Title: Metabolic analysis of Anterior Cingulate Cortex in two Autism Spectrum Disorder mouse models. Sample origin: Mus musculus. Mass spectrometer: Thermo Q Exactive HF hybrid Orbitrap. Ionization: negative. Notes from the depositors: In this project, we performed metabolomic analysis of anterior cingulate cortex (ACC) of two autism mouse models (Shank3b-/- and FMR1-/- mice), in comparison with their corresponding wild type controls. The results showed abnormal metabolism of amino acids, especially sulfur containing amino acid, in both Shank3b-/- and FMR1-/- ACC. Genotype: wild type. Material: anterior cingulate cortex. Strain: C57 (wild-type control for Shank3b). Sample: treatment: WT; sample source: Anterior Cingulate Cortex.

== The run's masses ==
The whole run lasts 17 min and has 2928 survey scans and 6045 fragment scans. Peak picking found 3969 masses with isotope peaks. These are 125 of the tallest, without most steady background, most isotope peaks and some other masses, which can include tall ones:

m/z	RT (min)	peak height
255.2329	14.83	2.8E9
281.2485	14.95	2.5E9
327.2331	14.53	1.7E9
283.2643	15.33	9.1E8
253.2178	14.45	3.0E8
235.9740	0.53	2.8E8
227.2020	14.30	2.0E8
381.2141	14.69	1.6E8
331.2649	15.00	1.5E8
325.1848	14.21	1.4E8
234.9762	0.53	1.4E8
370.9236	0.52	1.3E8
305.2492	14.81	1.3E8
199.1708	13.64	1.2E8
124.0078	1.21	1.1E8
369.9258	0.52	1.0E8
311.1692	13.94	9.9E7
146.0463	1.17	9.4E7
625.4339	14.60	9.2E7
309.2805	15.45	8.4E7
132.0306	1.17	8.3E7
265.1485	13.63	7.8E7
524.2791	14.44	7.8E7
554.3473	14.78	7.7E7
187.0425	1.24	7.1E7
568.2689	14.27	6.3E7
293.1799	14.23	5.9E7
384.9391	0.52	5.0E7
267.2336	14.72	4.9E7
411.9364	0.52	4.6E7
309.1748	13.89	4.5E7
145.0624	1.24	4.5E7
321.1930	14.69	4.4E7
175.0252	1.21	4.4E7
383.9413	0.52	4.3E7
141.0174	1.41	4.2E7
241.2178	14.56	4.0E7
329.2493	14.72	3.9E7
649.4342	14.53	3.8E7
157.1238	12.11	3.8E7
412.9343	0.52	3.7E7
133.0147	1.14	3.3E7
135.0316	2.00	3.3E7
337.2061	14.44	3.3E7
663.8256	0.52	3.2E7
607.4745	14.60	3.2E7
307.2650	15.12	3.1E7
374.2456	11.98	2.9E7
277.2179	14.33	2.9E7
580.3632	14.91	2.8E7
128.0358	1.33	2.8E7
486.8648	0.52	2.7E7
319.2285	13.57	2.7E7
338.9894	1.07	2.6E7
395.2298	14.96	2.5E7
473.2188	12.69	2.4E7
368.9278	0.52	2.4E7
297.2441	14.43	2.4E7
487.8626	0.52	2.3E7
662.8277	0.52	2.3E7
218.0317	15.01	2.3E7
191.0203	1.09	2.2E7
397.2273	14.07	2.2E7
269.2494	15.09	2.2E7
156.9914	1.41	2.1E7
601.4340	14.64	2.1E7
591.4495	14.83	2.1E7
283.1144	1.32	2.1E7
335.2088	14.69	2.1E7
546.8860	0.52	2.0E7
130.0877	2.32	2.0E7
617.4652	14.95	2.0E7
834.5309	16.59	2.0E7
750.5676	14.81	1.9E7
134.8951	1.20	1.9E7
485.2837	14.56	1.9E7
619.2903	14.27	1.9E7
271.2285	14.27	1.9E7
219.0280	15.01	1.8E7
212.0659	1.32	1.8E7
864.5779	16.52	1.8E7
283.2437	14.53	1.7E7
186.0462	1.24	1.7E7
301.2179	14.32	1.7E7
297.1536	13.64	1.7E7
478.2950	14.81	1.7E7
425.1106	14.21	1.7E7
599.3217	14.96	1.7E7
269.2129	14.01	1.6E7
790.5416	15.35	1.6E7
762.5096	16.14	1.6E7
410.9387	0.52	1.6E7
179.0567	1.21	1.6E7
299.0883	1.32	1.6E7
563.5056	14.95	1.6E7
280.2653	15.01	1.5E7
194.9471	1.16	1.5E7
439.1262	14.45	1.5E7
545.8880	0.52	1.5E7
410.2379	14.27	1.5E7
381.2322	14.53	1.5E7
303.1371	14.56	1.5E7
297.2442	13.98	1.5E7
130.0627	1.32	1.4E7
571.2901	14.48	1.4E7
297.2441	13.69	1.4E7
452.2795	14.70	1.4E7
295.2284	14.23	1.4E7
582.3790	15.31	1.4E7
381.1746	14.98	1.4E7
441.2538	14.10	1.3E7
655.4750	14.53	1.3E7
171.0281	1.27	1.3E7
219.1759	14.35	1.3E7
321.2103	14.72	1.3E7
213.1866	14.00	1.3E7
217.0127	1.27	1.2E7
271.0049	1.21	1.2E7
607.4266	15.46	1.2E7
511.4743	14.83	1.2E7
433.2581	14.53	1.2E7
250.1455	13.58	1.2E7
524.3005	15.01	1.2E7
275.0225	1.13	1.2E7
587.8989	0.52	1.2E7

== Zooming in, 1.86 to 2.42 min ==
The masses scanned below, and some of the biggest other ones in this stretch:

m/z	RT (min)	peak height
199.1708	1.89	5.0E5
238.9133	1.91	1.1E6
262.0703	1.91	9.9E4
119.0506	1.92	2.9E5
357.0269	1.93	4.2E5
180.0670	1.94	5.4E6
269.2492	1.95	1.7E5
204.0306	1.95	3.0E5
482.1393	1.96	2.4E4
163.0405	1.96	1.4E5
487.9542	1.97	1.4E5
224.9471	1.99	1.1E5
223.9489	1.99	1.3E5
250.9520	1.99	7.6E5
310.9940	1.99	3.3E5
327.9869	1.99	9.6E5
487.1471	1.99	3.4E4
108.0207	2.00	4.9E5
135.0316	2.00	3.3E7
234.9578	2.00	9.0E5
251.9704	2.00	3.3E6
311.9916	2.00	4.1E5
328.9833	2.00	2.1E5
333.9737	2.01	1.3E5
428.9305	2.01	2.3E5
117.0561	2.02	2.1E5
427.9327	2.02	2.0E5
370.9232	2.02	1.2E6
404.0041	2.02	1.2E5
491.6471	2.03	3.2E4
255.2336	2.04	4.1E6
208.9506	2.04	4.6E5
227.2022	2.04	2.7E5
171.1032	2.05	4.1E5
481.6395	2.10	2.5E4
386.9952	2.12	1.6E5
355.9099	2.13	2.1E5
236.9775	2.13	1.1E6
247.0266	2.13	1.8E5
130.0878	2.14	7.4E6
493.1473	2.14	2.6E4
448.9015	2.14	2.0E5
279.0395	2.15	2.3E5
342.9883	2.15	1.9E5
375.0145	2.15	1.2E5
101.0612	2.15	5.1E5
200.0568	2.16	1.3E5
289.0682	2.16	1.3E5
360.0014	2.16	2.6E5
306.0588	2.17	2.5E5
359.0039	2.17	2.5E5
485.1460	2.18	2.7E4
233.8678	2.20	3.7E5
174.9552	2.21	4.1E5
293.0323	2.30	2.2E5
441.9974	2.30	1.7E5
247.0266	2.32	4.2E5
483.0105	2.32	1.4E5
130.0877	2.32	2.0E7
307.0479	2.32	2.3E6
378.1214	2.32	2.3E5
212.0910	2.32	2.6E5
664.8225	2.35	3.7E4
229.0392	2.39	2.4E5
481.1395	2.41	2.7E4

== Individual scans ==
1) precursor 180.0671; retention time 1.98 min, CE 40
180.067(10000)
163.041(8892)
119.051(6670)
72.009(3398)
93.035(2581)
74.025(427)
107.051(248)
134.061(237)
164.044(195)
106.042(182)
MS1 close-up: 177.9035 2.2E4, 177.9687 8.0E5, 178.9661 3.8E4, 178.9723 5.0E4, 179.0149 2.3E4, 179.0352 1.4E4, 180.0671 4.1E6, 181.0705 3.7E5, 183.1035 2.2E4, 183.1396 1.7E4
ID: Putatively Tyrosine (C9H11NO3, [M-H]-): NC(Cc1ccc(O)cc1)C(=O)O. (Organic acids and derivatives / Carboxylic acids and derivatives).
Peak assignments: 72.009 = C2H2NO2-; 74.025 = C2H4NO2- glycinate; 93.035 = C6H5O- from *c1ccc(O)cc1; 107.051 = C7H7O- from *Cc1ccc(O)cc1; 119.051 = C8H7O- (CH3NO2 lost); 134.061 = C8H8NO- (CH2O2 lost); 163.041 = C9H7O3- (NH3 lost); 180.067 = C9H10NO3- precursor

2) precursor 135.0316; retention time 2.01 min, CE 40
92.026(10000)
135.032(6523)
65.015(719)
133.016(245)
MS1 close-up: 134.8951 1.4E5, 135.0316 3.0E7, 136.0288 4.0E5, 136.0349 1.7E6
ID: Likely formula C5H4N4O ([M-H]-, ion C5H3N4O-). Likely class: Imidazopyrimidines.
Peak assignments: 65.015 = C3HN2- (C2H2N2O lost); 92.026 = C4H2N3- (HNCO lost); 135.032 = C5H3N4O- precursor
Ranked candidates for C5H4N4O [M-H]-: Hypoxanthine, Oc1ncnc2nc[nH]c12: 26%; Allopurinol, Oc1ncnc2n[nH]cc12: 16%; 2-Hydroxypurine, O=c1ncc2[nH]cnc2[nH]1: 5%; other: 53%

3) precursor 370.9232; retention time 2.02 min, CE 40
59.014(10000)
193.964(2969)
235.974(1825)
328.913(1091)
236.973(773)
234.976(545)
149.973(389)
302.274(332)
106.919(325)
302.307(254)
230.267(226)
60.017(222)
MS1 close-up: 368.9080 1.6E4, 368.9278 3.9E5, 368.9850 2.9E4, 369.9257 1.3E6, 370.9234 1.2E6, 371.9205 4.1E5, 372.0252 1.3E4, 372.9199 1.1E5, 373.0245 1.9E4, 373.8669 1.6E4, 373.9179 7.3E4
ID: Likely inorganic or metal-containing ion.

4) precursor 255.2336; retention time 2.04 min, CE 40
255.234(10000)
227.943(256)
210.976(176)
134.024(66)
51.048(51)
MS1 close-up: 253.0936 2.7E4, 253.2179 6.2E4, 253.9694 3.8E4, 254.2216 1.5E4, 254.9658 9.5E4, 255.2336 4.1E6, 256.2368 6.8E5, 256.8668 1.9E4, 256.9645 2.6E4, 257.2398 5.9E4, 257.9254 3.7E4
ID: Ion formula probably C16H31O2-. A better scan would help confirm this.

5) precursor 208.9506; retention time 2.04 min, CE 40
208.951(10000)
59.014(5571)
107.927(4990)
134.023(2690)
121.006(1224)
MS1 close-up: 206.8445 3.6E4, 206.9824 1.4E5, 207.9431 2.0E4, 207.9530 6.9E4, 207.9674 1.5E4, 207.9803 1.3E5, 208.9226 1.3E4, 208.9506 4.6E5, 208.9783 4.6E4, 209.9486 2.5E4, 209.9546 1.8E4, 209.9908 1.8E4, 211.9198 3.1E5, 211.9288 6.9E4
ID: Likely inorganic or metal-containing ion. A better scan would help confirm this.

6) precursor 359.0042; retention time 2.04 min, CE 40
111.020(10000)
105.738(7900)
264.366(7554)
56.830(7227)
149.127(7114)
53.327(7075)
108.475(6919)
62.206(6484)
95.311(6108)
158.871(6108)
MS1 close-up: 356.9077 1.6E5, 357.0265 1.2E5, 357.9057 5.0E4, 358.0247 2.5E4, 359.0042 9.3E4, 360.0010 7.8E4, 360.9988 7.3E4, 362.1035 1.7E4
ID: Likely inorganic or metal-containing ion. A better scan would help confirm this.

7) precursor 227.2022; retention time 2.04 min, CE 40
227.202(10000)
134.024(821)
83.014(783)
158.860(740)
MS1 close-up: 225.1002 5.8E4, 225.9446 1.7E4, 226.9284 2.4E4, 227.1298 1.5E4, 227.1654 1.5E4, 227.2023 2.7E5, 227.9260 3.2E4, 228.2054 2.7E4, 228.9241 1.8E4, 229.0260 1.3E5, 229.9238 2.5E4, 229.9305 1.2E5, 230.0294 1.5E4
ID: Ion formula probably C14H27O2-.

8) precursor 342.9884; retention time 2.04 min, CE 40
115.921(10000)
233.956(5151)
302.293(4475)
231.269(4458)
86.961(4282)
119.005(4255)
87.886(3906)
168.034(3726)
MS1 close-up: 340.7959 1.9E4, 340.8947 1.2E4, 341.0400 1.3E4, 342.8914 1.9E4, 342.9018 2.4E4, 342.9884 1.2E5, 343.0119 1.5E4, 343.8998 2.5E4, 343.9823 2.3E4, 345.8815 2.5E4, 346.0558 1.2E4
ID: Likely inorganic or metal-containing ion. A better scan would help confirm this.

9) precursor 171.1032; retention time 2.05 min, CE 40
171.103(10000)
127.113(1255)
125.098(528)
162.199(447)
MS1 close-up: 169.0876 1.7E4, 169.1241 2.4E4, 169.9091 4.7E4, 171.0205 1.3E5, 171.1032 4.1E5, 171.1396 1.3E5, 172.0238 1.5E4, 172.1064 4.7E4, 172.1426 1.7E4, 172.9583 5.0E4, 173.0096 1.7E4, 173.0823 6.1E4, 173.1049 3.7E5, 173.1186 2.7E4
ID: Composition C9H15O3-; not identified further.
Peak assignments: 125.098 = C8H13O- (CH2O2 lost); 127.113 = C8H15O- (CO2 lost); 171.103 = C9H15O3- precursor

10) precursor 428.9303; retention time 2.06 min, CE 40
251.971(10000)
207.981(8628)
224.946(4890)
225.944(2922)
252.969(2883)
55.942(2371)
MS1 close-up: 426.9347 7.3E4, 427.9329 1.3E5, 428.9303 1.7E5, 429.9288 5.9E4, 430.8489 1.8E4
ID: Likely inorganic or metal-containing ion.

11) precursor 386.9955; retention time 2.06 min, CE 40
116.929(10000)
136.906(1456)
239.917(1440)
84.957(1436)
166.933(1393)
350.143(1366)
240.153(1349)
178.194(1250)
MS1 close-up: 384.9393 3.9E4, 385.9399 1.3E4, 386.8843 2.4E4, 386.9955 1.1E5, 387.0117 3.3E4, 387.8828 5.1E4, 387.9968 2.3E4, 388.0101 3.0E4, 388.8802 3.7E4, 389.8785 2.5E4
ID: Likely inorganic or metal-containing ion.

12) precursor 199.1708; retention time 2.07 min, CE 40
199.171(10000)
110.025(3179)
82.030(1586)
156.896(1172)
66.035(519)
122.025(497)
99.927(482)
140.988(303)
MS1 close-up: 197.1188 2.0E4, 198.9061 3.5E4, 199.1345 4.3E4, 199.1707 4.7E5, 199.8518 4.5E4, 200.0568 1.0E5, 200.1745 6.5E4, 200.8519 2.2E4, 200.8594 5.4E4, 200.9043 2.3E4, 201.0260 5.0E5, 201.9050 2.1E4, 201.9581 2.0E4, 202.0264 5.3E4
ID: Composition C12H23O2-; not identified further.

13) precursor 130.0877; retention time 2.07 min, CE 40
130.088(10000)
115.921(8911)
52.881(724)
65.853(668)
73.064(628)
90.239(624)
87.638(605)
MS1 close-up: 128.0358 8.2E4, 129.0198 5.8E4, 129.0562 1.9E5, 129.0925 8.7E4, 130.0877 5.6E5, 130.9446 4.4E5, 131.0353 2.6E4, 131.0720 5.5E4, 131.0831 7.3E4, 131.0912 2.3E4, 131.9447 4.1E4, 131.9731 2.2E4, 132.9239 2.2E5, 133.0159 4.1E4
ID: Composition C6H12NO2-; not identified further. A better scan would help confirm this.

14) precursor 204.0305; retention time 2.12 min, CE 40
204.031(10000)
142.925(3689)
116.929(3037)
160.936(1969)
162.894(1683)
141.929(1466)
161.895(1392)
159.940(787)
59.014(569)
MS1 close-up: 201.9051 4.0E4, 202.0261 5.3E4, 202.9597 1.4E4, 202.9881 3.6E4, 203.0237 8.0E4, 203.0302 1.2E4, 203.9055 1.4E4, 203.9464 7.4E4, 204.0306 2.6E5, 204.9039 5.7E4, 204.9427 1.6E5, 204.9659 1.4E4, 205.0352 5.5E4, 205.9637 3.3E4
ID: Likely inorganic or metal-containing ion.

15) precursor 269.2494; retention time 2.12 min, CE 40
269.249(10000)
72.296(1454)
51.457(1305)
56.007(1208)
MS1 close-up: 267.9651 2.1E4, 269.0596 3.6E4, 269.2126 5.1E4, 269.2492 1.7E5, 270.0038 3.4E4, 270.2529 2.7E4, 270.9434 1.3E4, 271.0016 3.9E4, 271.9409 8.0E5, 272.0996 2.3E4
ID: Ion formula probably C17H33O2-. A better scan would help confirm this.

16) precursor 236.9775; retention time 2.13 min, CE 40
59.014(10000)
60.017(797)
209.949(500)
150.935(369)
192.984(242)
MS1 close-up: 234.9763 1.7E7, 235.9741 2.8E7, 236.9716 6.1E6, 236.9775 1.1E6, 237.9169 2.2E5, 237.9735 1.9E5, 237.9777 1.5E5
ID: Tentative formulas, best first: C7H10BrO4-, score 0.16. The spectrum may be mixed.

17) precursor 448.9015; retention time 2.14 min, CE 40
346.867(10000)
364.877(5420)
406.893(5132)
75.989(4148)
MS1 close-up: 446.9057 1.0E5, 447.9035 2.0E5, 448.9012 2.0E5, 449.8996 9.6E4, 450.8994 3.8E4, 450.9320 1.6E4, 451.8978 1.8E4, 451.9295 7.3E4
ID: Likely inorganic or metal-containing ion.

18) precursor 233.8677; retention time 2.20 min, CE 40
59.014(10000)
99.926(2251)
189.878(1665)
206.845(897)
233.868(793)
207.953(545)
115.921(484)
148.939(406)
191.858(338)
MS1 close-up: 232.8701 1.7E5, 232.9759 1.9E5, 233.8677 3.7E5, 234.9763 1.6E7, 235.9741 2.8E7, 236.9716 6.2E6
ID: Likely inorganic or metal-containing ion.

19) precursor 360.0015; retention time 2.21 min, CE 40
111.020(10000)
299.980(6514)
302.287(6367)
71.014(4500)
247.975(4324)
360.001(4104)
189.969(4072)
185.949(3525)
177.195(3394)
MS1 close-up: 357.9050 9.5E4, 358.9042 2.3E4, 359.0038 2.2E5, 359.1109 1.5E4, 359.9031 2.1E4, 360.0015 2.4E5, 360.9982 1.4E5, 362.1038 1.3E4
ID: Likely inorganic or metal-containing ion.

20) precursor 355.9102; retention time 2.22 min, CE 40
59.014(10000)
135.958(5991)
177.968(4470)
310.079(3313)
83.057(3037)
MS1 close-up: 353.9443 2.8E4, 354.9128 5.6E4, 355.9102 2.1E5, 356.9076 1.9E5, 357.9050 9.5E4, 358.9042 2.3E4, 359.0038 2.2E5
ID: Likely inorganic or metal-containing ion. A better scan would help confirm this.

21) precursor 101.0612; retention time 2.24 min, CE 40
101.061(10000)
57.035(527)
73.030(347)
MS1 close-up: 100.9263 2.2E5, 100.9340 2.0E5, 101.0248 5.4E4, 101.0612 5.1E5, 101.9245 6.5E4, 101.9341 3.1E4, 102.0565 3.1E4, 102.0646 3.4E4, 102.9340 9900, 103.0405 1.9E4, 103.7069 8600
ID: Likely formula C5H10O2 ([M-H]-, ion C5H9O2-).
Peak assignments: 57.035 = C3H5O- (C2H4O lost); 73.030 = C3H5O2- (C2H4 lost); 101.061 = C5H9O2- precursor
Ranked candidates for C5H10O2 [M-H]-: isovalerate, CC(C)CC(=O)O: 8%; 2-methylbutanoate, CCC(C)C(=O)O: 8%; Pivalic acid, CC(C)(C)C(=O)O: 6%; other: 78%

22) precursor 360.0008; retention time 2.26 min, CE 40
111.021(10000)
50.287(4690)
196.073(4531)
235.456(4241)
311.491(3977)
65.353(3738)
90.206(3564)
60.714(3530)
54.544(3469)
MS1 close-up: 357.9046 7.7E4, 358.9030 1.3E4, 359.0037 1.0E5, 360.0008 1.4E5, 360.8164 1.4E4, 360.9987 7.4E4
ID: Likely inorganic or metal-containing ion. A better scan would help confirm this.

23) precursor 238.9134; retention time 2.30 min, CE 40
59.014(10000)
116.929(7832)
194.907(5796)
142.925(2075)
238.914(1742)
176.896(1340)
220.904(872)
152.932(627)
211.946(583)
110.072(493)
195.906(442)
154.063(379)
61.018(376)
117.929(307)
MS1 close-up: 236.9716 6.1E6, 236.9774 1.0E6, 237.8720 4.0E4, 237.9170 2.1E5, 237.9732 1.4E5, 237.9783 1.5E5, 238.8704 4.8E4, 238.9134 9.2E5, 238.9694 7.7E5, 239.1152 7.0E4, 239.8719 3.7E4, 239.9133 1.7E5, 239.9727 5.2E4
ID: Likely inorganic or metal-containing ion. The spectrum may be mixed.

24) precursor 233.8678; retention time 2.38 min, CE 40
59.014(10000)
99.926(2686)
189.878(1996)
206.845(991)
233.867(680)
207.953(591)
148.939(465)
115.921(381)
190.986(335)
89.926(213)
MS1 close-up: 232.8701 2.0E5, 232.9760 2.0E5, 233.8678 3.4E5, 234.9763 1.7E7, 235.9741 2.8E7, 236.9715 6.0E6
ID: Likely inorganic or metal-containing ion.

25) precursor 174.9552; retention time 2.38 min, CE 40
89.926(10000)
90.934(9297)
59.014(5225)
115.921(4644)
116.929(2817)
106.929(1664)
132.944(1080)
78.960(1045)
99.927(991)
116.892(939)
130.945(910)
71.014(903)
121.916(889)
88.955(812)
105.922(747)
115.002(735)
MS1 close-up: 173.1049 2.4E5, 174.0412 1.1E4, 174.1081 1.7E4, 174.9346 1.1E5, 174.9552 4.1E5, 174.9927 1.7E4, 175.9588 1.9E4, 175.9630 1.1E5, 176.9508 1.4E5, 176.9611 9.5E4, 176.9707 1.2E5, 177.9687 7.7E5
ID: Likely inorganic or metal-containing ion.

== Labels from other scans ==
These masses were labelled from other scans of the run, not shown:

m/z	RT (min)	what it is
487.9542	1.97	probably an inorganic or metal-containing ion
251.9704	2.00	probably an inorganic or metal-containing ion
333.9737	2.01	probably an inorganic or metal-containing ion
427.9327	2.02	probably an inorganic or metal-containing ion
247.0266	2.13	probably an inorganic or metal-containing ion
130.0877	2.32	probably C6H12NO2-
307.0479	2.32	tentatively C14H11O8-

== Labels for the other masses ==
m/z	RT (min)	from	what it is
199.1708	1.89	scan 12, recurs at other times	probably C12H23O2- (perhaps background, or a peak's tail)
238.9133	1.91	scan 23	probably an inorganic or metal-containing ion
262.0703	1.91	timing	probably [M-H+CH3COONa]- of the molecule that gives 180.0670 (putatively Tyrosine)
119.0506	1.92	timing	probably an in-source fragment of the molecule that gives 180.0670 (putatively Tyrosine)
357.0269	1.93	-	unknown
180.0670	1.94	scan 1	putatively Tyrosine, C9H11NO3 [M-H]-
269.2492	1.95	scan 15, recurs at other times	tentatively C17H33O2- (perhaps background, or a peak's tail)
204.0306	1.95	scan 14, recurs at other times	probably an inorganic or metal-containing ion (perhaps background, or a peak's tail)
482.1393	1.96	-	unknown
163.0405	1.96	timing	probably an in-source fragment of the molecule that gives 180.0670 (putatively Tyrosine)
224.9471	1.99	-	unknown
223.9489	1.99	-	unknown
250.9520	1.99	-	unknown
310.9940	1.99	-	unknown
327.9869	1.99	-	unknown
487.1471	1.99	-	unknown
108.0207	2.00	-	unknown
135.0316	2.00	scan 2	probably C5H4N4O [M-H]-
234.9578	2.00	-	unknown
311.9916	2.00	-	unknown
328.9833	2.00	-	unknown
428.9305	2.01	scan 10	probably an inorganic or metal-containing ion
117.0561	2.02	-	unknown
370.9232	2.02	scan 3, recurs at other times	probably an inorganic or metal-containing ion (perhaps background, or a peak's tail)
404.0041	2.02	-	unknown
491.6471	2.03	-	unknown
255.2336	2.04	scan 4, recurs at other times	tentatively C16H31O2- (perhaps background, or a peak's tail)
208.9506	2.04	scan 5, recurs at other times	probably an inorganic or metal-containing ion (perhaps background, or a peak's tail)
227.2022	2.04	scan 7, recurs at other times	tentatively C14H27O2- (perhaps background, or a peak's tail)
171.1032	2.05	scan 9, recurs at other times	C9H15O3- (perhaps background, or a peak's tail)
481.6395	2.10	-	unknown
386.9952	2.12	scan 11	probably an inorganic or metal-containing ion
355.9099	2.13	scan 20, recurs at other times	probably an inorganic or metal-containing ion (perhaps background, or a peak's tail)
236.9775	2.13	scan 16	unknown
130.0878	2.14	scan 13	probably C6H12NO2-
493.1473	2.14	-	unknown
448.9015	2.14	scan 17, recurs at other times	probably an inorganic or metal-containing ion (perhaps background, or a peak's tail)
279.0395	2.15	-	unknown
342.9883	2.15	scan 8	probably an inorganic or metal-containing ion
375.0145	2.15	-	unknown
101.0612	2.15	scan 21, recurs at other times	probably C5H10O2 [M-H]- (perhaps background, or a peak's tail)
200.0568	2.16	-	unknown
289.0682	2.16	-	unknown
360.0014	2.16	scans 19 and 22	probably an inorganic or metal-containing ion
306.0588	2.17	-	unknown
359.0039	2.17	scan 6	probably an inorganic or metal-containing ion
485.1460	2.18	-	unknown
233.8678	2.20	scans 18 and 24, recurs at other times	probably an inorganic or metal-containing ion (perhaps background, or a peak's tail)
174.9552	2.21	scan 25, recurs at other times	probably an inorganic or metal-containing ion (perhaps background, or a peak's tail)
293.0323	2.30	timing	probably [M+HCOO]- of the molecule that gives 307.0479 (tentatively C12H8O6)
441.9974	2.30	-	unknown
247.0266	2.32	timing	probably [M-H]- of the molecule that gives 307.0479 (tentatively C12H8O6)
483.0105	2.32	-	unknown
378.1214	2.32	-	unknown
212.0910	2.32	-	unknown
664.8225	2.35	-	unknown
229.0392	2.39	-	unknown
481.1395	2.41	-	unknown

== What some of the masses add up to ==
- At 1.94 min, 4 masses probably come from one molecule, putatively Tyrosine (C9H11NO3): 180.0670 [M-H]-, 262.0703 [M-H+CH3COONa]-, 119.0506 fragment and 163.0405 fragment.
- At 2.32 min, 3 masses probably come from one molecule, C12H8O6: 307.0479 [M+CH3COO]-, 247.0266 [M-H]- and 293.0323 [M+HCOO]-.